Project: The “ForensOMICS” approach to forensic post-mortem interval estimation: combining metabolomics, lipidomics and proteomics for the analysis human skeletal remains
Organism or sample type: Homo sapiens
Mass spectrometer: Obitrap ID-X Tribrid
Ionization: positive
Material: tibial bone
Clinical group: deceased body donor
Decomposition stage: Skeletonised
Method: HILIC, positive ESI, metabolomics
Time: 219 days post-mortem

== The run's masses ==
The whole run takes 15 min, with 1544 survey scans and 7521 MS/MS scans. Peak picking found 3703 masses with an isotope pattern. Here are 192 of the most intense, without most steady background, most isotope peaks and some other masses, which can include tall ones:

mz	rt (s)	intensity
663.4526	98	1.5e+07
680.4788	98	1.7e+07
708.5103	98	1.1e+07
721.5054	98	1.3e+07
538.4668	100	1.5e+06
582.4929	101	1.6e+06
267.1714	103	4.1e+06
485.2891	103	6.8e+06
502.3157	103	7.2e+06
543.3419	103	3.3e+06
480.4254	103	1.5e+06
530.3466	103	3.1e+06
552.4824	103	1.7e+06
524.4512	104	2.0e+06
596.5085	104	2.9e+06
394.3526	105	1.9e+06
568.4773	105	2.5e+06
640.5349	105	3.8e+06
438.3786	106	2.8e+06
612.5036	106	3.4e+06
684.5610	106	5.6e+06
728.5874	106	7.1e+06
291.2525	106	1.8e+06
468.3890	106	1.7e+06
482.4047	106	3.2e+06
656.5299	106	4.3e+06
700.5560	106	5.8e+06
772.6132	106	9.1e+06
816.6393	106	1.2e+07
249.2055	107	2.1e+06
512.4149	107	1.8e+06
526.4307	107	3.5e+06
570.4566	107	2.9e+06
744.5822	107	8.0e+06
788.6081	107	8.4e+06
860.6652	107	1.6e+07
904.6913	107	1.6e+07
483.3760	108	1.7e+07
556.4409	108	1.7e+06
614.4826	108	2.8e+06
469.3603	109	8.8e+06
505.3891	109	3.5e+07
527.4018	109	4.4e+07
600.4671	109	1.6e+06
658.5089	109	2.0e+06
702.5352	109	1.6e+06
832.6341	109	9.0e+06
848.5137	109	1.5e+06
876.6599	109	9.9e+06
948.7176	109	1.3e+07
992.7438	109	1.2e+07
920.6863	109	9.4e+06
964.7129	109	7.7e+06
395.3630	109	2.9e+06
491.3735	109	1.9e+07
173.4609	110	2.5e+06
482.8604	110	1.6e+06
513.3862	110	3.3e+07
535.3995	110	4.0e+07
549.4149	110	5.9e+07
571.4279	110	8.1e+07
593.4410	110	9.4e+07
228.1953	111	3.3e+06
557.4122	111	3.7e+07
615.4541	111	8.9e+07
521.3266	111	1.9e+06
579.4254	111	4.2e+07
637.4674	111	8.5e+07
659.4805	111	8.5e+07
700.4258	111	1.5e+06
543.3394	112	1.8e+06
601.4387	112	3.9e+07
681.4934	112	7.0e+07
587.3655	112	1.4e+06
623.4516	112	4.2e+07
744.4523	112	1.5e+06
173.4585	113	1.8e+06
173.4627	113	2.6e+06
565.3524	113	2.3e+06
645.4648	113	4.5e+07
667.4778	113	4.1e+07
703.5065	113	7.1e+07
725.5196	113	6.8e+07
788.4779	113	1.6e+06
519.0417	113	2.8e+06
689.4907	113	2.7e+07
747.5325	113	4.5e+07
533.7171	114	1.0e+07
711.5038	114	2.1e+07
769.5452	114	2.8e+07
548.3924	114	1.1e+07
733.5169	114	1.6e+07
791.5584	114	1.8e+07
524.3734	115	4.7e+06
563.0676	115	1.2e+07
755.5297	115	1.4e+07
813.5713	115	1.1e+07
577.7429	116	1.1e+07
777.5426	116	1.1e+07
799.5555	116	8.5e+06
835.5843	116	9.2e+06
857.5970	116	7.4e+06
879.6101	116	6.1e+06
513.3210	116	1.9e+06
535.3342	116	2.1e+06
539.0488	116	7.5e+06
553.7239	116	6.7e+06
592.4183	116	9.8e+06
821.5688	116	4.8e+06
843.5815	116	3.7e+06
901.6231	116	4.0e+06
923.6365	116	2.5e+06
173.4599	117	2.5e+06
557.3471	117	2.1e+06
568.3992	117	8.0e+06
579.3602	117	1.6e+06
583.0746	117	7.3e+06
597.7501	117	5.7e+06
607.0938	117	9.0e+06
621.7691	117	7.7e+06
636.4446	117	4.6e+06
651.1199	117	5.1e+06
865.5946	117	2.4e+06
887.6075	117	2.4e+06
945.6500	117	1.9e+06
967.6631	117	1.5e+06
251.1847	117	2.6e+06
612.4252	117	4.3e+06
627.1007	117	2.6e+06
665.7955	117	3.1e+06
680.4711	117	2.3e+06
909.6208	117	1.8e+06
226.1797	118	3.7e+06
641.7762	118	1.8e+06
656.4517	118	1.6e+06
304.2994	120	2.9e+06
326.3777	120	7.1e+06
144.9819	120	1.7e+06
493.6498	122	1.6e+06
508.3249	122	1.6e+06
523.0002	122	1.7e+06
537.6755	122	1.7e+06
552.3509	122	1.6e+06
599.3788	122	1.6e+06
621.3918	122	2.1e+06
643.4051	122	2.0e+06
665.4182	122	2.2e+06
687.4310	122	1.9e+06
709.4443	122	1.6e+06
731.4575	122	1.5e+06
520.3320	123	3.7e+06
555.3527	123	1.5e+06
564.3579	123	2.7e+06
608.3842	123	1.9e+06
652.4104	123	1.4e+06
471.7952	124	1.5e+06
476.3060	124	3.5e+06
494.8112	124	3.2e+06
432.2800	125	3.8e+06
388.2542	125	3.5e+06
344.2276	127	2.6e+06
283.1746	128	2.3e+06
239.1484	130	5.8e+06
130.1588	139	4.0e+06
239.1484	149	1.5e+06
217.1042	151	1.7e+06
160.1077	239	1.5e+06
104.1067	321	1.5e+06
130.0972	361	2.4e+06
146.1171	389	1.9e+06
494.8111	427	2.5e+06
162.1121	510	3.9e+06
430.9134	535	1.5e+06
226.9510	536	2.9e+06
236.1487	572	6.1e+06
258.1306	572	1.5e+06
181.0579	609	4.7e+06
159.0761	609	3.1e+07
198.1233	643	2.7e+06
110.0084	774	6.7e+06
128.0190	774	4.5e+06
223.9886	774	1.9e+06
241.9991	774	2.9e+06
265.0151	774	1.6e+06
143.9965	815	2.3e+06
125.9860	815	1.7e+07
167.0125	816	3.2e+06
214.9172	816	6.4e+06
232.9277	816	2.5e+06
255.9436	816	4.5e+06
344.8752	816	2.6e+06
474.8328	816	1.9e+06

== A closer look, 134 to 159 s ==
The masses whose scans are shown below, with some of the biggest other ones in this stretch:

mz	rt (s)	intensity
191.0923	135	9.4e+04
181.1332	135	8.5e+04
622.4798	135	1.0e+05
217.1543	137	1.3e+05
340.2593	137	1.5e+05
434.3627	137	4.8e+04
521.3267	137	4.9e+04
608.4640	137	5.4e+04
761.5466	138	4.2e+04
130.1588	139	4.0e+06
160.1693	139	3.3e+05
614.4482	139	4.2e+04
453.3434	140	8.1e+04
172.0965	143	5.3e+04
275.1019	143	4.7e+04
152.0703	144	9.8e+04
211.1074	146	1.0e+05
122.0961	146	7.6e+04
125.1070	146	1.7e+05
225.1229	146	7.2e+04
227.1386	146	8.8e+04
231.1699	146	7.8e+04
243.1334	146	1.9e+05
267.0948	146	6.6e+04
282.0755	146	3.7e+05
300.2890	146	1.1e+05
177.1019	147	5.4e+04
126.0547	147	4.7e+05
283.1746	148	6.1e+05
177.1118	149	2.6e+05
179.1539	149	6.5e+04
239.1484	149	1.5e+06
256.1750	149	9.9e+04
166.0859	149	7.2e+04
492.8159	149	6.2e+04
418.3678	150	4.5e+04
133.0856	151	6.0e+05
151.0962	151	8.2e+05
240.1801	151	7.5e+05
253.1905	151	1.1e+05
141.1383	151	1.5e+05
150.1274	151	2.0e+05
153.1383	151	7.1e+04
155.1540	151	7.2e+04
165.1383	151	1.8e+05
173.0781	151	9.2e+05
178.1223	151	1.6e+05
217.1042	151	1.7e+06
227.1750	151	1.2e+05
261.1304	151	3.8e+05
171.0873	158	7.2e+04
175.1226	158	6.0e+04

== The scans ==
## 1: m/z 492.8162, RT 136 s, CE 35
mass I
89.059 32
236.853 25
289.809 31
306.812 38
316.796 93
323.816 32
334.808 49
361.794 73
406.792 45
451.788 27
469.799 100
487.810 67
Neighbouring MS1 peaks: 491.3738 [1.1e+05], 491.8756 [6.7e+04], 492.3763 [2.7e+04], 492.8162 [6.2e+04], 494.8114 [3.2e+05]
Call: Likely inorganic or metal-containing ion.

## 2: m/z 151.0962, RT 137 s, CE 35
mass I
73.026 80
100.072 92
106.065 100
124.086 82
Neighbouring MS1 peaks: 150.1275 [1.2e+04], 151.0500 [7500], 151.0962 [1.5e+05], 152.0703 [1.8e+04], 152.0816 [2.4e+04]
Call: Ion formula probably C6H15O4+. Much of the strong signal is not assigned to this ion.

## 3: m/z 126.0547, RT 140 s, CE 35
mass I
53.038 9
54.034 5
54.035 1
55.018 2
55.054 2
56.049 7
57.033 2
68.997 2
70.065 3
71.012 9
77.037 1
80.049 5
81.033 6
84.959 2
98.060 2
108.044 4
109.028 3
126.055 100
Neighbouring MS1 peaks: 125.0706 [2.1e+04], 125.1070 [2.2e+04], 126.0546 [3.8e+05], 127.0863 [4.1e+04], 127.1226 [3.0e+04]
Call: Composition C6H8NO2+; not identified further.
Peak assignments: 126.055 = precursor; 109.028 = C6H5O2+ (NH3 lost); 108.044 = C6H6NO+ (H2O lost); 98.060 = C5H8NO+ (CO lost); 81.033 = C5H5O+ (CH3NO lost); 80.049 = C5H6N+ (CH2O2 lost); 71.012 = C3H3O2+ (C3H5N lost); 70.065 = C4H8N+ (C2O2 lost); 68.997 = C3HO2+ (C3H7N lost); 57.033 = C3H5O+ (C3H3NO lost); 56.049 = C3H6N+ (C3H2O2 lost); 55.054 = C4H7+ (C2HNO2 lost); 55.018 = C3H3O+ (C3H5NO lost); 54.034 = C3H4N+ (C3H4O2 lost); 53.038 = C4H5+ (C2H3NO2 lost)

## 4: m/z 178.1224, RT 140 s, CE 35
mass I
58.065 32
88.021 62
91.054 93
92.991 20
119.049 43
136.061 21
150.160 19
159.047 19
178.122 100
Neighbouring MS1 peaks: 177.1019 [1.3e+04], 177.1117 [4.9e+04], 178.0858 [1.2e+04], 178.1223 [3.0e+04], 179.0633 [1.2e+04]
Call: Composition C11H16NO+; not identified further.
Peak assignments: 178.122 = precursor; 119.049 = C8H7O+ (C3H9N lost); 91.054 = C7H7+ (C4H9NO lost); 58.065 = C3H8N+ (C8H8O lost)
Chance of each structure for C11H16NO [M]+: 31% trimethyl(phenacyl)azanium, C[N+](C)(C)CC(=O)c1ccccc1; 69% other

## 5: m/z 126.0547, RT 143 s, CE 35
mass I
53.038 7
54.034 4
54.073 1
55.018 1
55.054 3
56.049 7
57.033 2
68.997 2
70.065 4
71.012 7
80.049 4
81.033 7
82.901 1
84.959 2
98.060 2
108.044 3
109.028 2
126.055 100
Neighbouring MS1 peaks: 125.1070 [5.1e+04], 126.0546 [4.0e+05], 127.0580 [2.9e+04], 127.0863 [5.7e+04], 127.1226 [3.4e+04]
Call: Composition C6H8NO2+; not identified further.
Peak assignments: 126.055 = precursor; 109.028 = C6H5O2+ (NH3 lost); 108.044 = C6H6NO+ (H2O lost); 98.060 = C5H8NO+ (CO lost); 81.033 = C5H5O+ (CH3NO lost); 80.049 = C5H6N+ (CH2O2 lost); 71.012 = C3H3O2+ (C3H5N lost); 70.065 = C4H8N+ (C2O2 lost); 68.997 = C3HO2+ (C3H7N lost); 57.033 = C3H5O+ (C3H3NO lost); 56.049 = C3H6N+ (C3H2O2 lost); 55.054 = C4H7+ (C2HNO2 lost); 55.018 = C3H3O+ (C3H5NO lost); 54.034 = C3H4N+ (C3H4O2 lost); 53.038 = C4H5+ (C2H3NO2 lost)

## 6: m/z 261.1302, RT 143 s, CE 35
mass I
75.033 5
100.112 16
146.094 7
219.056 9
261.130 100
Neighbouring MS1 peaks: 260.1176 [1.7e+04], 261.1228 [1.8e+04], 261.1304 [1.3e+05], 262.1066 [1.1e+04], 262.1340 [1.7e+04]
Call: Composition C10H22NaO6+; not identified further. This ion alone may not settle the call.

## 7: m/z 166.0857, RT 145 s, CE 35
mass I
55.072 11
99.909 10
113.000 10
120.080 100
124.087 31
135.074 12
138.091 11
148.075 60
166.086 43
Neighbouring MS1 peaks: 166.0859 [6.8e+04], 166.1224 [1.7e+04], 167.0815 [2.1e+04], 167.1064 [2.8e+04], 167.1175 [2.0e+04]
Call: C9H12NO2+; most likely C9H11NO2 as [M+H]+. No structure assigned.
Peak assignments: 166.086 = precursor; 148.075 = C9H10NO+ (H2O lost); 138.091 = C8H12NO+ (CO lost); 120.080 = C8H10N+ (CH2O2 lost)
Chance of each structure for C9H11NO2 [M+H]+: 18% Atrolactamide, CC(O)(C(N)=O)c1ccccc1; 82% other

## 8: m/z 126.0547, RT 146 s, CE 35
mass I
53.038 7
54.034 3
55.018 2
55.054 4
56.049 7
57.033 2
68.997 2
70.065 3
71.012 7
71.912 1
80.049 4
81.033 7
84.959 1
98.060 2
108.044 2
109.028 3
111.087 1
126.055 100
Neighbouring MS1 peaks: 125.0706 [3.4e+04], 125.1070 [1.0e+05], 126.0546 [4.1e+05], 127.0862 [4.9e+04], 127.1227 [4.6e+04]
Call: Composition C6H8NO2+; not identified further.
Peak assignments: 126.055 = precursor; 109.028 = C6H5O2+ (NH3 lost); 108.044 = C6H6NO+ (H2O lost); 98.060 = C5H8NO+ (CO lost); 81.033 = C5H5O+ (CH3NO lost); 80.049 = C5H6N+ (CH2O2 lost); 71.012 = C3H3O2+ (C3H5N lost); 70.065 = C4H8N+ (C2O2 lost); 68.997 = C3HO2+ (C3H7N lost); 57.033 = C3H5O+ (C3H3NO lost); 56.049 = C3H6N+ (C3H2O2 lost); 55.054 = C4H7+ (C2HNO2 lost); 55.018 = C3H3O+ (C3H5NO lost); 54.034 = C3H4N+ (C3H4O2 lost); 53.038 = C4H5+ (C2H3NO2 lost)

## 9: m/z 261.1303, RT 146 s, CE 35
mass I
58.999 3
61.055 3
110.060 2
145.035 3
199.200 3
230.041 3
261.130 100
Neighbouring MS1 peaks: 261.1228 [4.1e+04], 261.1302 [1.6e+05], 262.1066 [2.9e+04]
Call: Composition C10H22NaO6+; not identified further. This ion alone may not settle the call.

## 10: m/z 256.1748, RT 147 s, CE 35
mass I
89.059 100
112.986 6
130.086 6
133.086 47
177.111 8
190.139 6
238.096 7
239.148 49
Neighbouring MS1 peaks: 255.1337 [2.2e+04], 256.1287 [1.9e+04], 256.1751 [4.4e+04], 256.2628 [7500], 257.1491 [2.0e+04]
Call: pentaethylene glycol, OCCOCCOCCOCCOCCO; C10H22O6, [M+NH4]+. No standard was run. Class: Organooxygen compounds.
Peak assignments: 239.148 = C10H23O6+ (NH3 lost); 177.111 = C8H17O4+; 133.086 = C6H13O3+; 89.059 = C4H9O2+
Chance of each structure for C10H22O6 [M+NH4]+: 90% pentaethylene glycol, OCCOCCOCCOCCOCCO; 10% other

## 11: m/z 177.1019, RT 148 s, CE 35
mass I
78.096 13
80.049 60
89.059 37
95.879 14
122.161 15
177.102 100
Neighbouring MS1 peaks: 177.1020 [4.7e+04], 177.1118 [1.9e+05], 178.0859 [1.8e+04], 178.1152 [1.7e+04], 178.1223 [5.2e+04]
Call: C10H13N2O+; most likely C10H12N2O as [M+H]+. No structure assigned. The spectrum may be mixed.

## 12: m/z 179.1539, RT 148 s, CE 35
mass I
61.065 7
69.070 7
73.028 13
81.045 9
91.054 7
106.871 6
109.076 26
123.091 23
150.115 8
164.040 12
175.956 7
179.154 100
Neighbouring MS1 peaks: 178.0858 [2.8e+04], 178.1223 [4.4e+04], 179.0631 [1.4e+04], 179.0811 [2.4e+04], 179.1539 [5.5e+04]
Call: Composition C11H19N2+; not identified further.
Peak assignments: 179.154 = precursor; 150.115 = C9H14N2+•; 123.091 = C7H11N2+ (C4H8 lost); 109.076 = C6H9N2+ (C5H10 lost); 91.054 = C7H7+ (C4H12N2 lost); 81.045 = C4H5N2+ (C7H14 lost); 69.070 = C5H9+ (C6H10N2 lost)
Chance of each structure for C11H18N2 [M+H]+: 26% Cc1cnc(C)c(CCC(C)C)n1; 4% 3-ethyl-6,6-dimethyl-1,4,5,7-tetrahydroindazole, CCc1n[nH]c2c1CCC(C)(C)C2; 70% other

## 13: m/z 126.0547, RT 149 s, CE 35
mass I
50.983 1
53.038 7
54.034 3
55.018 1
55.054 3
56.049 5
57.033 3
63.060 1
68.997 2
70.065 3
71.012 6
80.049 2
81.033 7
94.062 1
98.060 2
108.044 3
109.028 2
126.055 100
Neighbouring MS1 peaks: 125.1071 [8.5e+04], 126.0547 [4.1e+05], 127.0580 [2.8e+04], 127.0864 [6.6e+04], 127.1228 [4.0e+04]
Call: C6H8NO2+; most likely C6H7NO2 as [M+H]+. No structure assigned.
Peak assignments: 126.055 = precursor; 109.028 = C6H5O2+ (NH3 lost); 108.044 = C6H6NO+ (H2O lost); 98.060 = C5H8NO+ (CO lost); 81.033 = C5H5O+ (CH3NO lost); 80.049 = C5H6N+ (CH2O2 lost); 71.012 = C3H3O2+ (C3H5N lost); 70.065 = C4H8N+ (C2O2 lost); 68.997 = C3HO2+ (C3H7N lost); 57.033 = C3H5O+ (C3H3NO lost); 56.049 = C3H6N+ (C3H2O2 lost); 55.054 = C4H7+ (C2HNO2 lost); 55.018 = C3H3O+ (C3H5NO lost); 54.034 = C3H4N+ (C3H4O2 lost); 53.038 = C4H5+ (C2H3NO2 lost)
Chance of each structure for C6H7NO2 [M+H]+: 6% 2-methyl-4H-1,4-oxazepin-5-one, CC1=CNC(=O)C=CO1; 4% Cc1occc(=O)c1N (in silico); 3% Cc1c(N)occc1=O (in silico); 87% other

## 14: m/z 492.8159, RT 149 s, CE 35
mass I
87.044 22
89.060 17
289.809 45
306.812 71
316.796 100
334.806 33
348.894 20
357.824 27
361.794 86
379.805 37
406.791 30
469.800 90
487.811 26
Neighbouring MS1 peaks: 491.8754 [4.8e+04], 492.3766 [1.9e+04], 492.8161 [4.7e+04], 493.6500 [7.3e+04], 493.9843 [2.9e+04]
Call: Likely inorganic or metal-containing ion.

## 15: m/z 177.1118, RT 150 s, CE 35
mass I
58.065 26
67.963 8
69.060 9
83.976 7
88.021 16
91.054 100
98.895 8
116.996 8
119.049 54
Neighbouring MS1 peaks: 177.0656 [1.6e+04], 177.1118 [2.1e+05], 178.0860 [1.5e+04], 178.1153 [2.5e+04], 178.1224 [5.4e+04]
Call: Ion formula probably C8H17O4+.
Peak assignments: 91.054 = C7H7+

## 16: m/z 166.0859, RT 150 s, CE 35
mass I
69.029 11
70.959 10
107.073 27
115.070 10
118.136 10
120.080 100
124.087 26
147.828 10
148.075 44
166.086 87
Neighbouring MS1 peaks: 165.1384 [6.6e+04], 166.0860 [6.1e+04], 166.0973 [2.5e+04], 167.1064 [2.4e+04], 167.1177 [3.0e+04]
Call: C9H12NO2+; most likely C9H11NO2 as [M+H]+. No structure assigned.
Peak assignments: 166.086 = precursor; 148.075 = C9H10NO+ (H2O lost); 120.080 = C8H10N+ (CH2O2 lost); 107.073 = C7H9N+•
Chance of each structure for C9H11NO2 [M+H]+: 18% Atrolactamide, CC(O)(C(N)=O)c1ccccc1; 82% other

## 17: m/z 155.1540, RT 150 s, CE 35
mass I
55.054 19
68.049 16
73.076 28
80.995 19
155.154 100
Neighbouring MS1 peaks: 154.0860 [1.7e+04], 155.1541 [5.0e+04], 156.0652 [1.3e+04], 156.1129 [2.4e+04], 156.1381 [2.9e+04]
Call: C9H19N2+; most likely C9H18N2 as [M+H]+. No structure assigned.
Peak assignments: 155.154 = precursor; 73.076 = C3H9N2+ (C6H10 lost); 68.049 = C4H6N+ (C5H13N lost); 55.054 = C4H7+ (C5H12N2 lost)
Chance of each structure for C9H18N2 [M+H]+: 15% N,N-dimethyl-N'-(4-methylpent-1-en-2-yl)methanimidamide, C=C(CC(C)C)N=CN(C)C; 85% other

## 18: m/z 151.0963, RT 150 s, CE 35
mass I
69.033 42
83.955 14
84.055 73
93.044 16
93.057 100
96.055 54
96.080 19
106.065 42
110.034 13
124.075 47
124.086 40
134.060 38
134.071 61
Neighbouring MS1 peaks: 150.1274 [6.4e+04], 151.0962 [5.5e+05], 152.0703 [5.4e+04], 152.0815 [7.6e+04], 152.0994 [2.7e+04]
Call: Ion formula probably C6H15O4+. This scan alone may not settle the call. Much of the strong signal is not assigned to this ion.

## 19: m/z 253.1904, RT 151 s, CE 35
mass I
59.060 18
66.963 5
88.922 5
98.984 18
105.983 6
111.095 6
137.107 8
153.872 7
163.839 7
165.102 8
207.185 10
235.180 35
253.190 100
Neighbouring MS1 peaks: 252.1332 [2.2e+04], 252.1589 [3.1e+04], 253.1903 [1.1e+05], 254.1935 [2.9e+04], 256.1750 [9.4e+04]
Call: Composition C14H25N2O2+; not identified further.
Peak assignments: 253.190 = precursor; 235.180 = C14H23N2O+ (H2O lost); 207.185 = C13H23N2+ (CH2O2 lost); 165.102 = C9H13N2O+ (C5H12O lost); 137.107 = C8H13N2+ (C6H12O2 lost); 59.060 = C2H7N2+ (C12H18O2 lost)

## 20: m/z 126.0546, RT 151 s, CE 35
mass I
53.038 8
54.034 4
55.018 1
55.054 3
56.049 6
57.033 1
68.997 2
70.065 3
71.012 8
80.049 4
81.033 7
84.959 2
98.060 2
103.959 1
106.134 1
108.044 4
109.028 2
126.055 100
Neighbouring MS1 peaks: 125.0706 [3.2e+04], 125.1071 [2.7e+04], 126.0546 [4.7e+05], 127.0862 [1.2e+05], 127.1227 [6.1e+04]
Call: C6H8NO2+; most likely C6H7NO2 as [M+H]+. No structure assigned.
Peak assignments: 126.055 = precursor; 109.028 = C6H5O2+ (NH3 lost); 108.044 = C6H6NO+ (H2O lost); 98.060 = C5H8NO+ (CO lost); 81.033 = C5H5O+ (CH3NO lost); 80.049 = C5H6N+ (CH2O2 lost); 71.012 = C3H3O2+ (C3H5N lost); 70.065 = C4H8N+ (C2O2 lost); 68.997 = C3HO2+ (C3H7N lost); 57.033 = C3H5O+ (C3H3NO lost); 56.049 = C3H6N+ (C3H2O2 lost); 55.054 = C4H7+ (C2HNO2 lost); 55.018 = C3H3O+ (C3H5NO lost); 54.034 = C3H4N+ (C3H4O2 lost); 53.038 = C4H5+ (C2H3NO2 lost)
Chance of each structure for C6H7NO2 [M+H]+: 6% 2-methyl-4H-1,4-oxazepin-5-one, CC1=CNC(=O)C=CO1; 4% Cc1occc(=O)c1N (in silico); 3% Cc1c(N)occc1=O (in silico); 87% other

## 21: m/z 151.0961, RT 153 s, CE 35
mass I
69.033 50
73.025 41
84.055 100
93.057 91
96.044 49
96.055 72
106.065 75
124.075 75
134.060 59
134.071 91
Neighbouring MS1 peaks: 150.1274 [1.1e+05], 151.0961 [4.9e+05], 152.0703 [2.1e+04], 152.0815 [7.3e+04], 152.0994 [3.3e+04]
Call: Ion formula probably C6H15O4+. This scan alone may not settle the call. Much of the strong signal is not assigned to this ion.

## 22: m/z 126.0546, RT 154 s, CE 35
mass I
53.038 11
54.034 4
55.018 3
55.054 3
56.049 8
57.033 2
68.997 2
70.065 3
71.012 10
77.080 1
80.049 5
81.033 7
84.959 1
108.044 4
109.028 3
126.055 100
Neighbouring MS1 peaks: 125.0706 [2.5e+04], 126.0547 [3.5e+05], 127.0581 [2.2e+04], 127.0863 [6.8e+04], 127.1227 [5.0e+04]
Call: Composition C6H8NO2+; not identified further.
Peak assignments: 126.055 = precursor; 109.028 = C6H5O2+ (NH3 lost); 108.044 = C6H6NO+ (H2O lost); 81.033 = C5H5O+ (CH3NO lost); 80.049 = C5H6N+ (CH2O2 lost); 71.012 = C3H3O2+ (C3H5N lost); 70.065 = C4H8N+ (C2O2 lost); 68.997 = C3HO2+ (C3H7N lost); 57.033 = C3H5O+ (C3H3NO lost); 56.049 = C3H6N+ (C3H2O2 lost); 55.054 = C4H7+ (C2HNO2 lost); 55.018 = C3H3O+ (C3H5NO lost); 54.034 = C3H4N+ (C3H4O2 lost); 53.038 = C4H5+ (C2H3NO2 lost)

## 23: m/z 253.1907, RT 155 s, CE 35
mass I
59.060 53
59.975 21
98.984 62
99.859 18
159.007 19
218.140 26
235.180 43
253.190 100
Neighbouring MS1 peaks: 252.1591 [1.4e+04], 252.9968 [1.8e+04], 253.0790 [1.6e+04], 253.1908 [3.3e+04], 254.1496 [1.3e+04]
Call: Ion formula probably C14H25N2O2+. This scan alone may not settle the call. The spectrum may be mixed.

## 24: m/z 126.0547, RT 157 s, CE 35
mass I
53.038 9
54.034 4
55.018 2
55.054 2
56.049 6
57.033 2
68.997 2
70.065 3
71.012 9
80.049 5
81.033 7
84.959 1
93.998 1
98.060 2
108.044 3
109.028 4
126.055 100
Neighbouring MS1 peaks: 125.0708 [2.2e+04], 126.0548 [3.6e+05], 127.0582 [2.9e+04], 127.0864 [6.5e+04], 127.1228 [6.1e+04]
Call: Composition C6H8NO2+; not identified further.
Peak assignments: 126.055 = precursor; 109.028 = C6H5O2+ (NH3 lost); 108.044 = C6H6NO+ (H2O lost); 98.060 = C5H8NO+ (CO lost); 81.033 = C5H5O+ (CH3NO lost); 80.049 = C5H6N+ (CH2O2 lost); 71.012 = C3H3O2+ (C3H5N lost); 70.065 = C4H8N+ (C2O2 lost); 68.997 = C3HO2+ (C3H7N lost); 57.033 = C3H5O+ (C3H3NO lost); 56.049 = C3H6N+ (C3H2O2 lost); 55.054 = C4H7+ (C2HNO2 lost); 55.018 = C3H3O+ (C3H5NO lost); 54.034 = C3H4N+ (C3H4O2 lost); 53.038 = C4H5+ (C2H3NO2 lost)

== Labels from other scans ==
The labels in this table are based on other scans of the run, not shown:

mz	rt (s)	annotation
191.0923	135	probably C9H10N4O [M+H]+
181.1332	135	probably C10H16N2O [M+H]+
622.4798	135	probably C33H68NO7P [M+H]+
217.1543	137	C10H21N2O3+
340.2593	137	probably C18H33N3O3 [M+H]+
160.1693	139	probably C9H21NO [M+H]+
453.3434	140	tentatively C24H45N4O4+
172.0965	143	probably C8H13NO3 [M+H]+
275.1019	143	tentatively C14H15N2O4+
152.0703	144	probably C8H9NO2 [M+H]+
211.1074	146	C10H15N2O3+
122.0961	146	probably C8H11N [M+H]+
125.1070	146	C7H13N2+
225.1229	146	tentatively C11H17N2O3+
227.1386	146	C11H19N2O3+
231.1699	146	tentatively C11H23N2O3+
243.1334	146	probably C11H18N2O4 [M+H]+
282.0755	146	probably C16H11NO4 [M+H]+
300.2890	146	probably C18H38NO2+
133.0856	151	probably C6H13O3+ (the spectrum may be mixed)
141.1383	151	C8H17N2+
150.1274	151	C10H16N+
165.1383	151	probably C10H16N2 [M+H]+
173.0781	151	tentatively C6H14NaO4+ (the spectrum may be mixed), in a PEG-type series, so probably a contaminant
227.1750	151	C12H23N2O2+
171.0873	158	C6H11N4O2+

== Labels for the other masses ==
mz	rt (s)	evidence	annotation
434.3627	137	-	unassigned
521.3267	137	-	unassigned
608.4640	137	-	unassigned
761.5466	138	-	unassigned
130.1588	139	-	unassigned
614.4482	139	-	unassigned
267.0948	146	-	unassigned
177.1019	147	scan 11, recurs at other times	probably C10H12N2O [M+H]+ (the spectrum may be mixed) (perhaps background, or a peak's tail)
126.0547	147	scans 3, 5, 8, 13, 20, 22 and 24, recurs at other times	probably C6H7NO2 [M+H]+ (perhaps background, or a peak's tail)
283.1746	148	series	probably an ethoxylated polymer, one of a series with steps of C2H4O
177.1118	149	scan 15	tentatively C8H17O4+
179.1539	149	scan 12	C11H19N2+
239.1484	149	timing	probably [M+H]+ of the molecule that gives 256.1750 (pentaethylene glycol), usually a lab contaminant
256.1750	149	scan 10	pentaethylene glycol, C10H22O6 [M+NH4]+, usually a lab contaminant
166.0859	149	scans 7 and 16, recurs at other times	probably C9H11NO2 [M+H]+ (perhaps background, or a peak's tail)
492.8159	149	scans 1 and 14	probably an inorganic or metal-containing ion
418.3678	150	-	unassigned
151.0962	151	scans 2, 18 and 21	tentatively C6H15O4+ (the spectrum may be mixed)
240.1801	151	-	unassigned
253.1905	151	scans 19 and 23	C14H25N2O2+
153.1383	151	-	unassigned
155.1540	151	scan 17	probably C9H18N2 [M+H]+
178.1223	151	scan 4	C11H16NO+
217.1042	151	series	probably an ethoxylated polymer, one of a series with steps of C2H4O
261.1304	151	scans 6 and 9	probably C10H22NaO6+, in a PEG-type series, so probably a contaminant
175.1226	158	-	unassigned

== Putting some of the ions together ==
- At 149 s, 2 masses probably come from one molecule, pentaethylene glycol (C10H22O6), usually a lab contaminant: 256.1750 [M+NH4]+ and 239.1484 [M+H]+.